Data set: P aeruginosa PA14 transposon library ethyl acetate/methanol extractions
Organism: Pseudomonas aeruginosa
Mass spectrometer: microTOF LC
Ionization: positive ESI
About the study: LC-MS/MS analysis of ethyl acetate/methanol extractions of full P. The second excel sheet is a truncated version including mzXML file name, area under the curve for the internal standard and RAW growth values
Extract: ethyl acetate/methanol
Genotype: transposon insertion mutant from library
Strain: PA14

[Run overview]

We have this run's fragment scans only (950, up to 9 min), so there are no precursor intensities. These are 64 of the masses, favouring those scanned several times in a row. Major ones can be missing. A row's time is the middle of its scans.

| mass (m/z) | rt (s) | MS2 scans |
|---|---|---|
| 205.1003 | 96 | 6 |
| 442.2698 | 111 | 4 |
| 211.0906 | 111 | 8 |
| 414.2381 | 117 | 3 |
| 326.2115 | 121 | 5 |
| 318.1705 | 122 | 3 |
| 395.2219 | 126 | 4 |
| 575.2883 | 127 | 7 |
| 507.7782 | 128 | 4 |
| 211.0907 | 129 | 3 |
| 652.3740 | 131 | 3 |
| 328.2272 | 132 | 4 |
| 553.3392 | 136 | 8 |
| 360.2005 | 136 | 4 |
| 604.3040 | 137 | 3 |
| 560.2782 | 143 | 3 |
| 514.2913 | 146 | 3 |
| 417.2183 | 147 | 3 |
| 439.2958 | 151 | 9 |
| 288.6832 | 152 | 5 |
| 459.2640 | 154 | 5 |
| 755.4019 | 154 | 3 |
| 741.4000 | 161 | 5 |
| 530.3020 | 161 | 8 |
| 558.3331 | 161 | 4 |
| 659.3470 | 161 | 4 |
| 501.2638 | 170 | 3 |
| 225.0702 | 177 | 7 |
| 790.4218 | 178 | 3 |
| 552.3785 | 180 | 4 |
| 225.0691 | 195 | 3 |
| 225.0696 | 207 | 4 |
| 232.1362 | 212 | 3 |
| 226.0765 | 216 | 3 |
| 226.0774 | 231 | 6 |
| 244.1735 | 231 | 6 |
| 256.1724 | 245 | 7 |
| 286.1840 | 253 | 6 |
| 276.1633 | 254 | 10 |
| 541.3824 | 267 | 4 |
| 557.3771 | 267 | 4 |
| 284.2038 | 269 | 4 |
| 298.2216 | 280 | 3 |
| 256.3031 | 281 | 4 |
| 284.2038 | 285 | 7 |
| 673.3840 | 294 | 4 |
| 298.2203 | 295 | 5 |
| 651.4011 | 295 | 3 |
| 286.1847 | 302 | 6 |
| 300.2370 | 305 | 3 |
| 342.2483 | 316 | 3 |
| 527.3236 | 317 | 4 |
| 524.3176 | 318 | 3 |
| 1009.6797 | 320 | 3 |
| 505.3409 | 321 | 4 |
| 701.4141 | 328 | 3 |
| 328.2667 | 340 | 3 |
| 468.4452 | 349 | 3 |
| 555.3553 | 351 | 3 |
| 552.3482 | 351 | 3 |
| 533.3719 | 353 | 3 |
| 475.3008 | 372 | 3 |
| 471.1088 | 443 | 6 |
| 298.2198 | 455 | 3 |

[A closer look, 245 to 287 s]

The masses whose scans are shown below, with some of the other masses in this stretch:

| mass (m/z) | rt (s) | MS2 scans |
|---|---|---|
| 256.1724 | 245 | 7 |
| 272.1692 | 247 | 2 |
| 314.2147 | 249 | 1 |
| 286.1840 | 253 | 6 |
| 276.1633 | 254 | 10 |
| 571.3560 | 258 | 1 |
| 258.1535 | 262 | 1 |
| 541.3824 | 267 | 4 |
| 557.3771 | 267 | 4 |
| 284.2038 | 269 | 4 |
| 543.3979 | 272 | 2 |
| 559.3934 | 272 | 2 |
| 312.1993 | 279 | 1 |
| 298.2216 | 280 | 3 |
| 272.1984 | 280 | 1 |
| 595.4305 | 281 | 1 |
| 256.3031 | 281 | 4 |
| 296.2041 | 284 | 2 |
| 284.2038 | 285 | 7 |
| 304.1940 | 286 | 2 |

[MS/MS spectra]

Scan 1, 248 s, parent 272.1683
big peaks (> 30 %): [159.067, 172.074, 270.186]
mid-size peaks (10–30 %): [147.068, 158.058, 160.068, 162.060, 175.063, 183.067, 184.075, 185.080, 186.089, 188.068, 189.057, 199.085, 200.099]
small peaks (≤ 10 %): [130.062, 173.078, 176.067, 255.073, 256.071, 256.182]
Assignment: Ion formula probably C17H22NO2+. A better scan would help confirm this.
Annotated peaks: 158.058 = C10H8NO+; 172.074 = C11H10NO+; 184.075 = C12H10NO+; 186.089 = C12H12NO+

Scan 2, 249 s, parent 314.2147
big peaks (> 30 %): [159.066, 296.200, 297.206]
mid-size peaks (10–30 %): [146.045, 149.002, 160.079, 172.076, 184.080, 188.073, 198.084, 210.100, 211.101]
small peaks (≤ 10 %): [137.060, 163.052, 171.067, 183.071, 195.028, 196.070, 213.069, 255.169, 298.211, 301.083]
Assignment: Likely formula C20H27NO2 ([M+H]+, ion C20H28NO2+).

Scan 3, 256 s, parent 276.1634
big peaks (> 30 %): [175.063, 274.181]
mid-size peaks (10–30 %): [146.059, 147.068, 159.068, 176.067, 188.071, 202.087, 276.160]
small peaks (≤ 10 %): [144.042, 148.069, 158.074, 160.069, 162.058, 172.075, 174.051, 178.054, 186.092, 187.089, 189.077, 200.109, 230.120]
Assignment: Ion formula probably C16H22NO3+. A better scan would help confirm this.
Chance of each structure: 2-heptyl-1,3-dihydroxyquinolin-4-one, CCCCCCCc1c(O)c(=O)c2ccccc2n1O as [M+H]+ (0.06); 1-hydroxy-2-(7-hydroxyheptyl)quinolin-1-ium-4-ol, OCCCCCCCc1cc(O)c2ccccc2[n+]1O as [M+H]+ (0.05); 3-hydroxy-2-(7-hydroxyheptyl)-1H-quinolin-4-one, OCCCCCCCc1nc2ccccc2c(O)c1O as [M+H]+ (in silico) (0.05); other (0.84)
Annotated peaks: 146.059 = C9H8NO+; 172.075 = C11H10NO+; 186.092 = C12H12NO+; 188.071 = C11H10NO2+; 202.087 = C12H12NO2+; 276.160 = precursor

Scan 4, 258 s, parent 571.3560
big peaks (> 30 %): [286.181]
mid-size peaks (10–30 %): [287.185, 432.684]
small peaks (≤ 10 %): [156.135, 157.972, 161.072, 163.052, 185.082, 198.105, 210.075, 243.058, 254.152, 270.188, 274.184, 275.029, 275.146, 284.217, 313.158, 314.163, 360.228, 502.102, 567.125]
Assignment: Likely formula C18H23NO2 ([2M+H]+, ion C36H47N2O4+). Likely class: Quinolines and derivatives. This ion alone may not settle the call.
Annotated peaks: 161.072 = C9H9N2O+; 163.052 = C8H7N2O2+; 185.082 = C9H13O4+; 210.075 = C10H12NO4+; 254.152 = C17H20NO+; 275.146 = C20H19O+; 286.181 = C18H24NO2+

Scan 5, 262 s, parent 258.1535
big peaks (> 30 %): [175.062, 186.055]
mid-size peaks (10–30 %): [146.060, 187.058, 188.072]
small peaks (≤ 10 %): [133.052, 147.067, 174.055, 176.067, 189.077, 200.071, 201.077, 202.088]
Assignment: Probably not a sample metabolite as such: calcium adduct ion, CaC13H25NNa+.

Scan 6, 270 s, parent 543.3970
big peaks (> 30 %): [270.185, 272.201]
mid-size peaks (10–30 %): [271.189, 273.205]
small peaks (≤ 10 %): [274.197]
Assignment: Ion formula probably C36H51N2O2+.
Annotated peaks: 270.185 = C18H24NO+; 272.201 = C18H26NO+

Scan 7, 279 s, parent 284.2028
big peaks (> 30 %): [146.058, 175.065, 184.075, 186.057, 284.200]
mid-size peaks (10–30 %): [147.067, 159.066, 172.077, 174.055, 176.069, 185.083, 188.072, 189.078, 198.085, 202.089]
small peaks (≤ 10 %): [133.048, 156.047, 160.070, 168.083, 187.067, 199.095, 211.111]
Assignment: Probably not a sample metabolite as such: calcium adduct ion, CaC13H30N3O+.

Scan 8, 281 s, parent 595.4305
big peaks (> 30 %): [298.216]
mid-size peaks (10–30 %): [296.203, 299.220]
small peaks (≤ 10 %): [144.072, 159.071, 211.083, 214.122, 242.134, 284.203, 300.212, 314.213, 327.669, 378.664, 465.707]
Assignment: Ion formula probably C40H55N2O2+. Likely class: Quinolines and derivatives.
Annotated peaks: 284.203 = C19H26NO+; 296.203 = C20H26NO+; 298.216 = C20H28NO+

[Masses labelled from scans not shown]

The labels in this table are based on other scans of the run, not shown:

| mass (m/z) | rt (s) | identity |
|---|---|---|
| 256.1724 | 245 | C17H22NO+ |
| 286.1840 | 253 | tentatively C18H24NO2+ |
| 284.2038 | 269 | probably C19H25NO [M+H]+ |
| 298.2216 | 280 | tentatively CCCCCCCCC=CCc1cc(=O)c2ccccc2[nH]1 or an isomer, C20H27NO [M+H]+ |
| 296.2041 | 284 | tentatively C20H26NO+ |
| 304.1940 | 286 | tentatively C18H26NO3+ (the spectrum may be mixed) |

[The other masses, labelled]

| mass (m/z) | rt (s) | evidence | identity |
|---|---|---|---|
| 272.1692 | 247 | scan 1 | tentatively C17H22NO2+ |
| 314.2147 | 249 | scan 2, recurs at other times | probably C20H27NO2 [M+H]+ (perhaps background, or a peak's tail) |
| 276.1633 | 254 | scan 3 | tentatively C16H22NO3+ |
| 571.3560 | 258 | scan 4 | probably C18H23NO2 [2M+H]+ |
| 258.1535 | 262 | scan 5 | probably a calcium adduct ion |
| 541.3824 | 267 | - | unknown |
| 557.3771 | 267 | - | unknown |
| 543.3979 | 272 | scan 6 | tentatively C36H51N2O2+ |
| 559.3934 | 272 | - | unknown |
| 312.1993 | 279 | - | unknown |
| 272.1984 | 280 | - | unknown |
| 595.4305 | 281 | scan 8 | tentatively C40H55N2O2+ |
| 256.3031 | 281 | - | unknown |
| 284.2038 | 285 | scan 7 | probably a calcium adduct ion |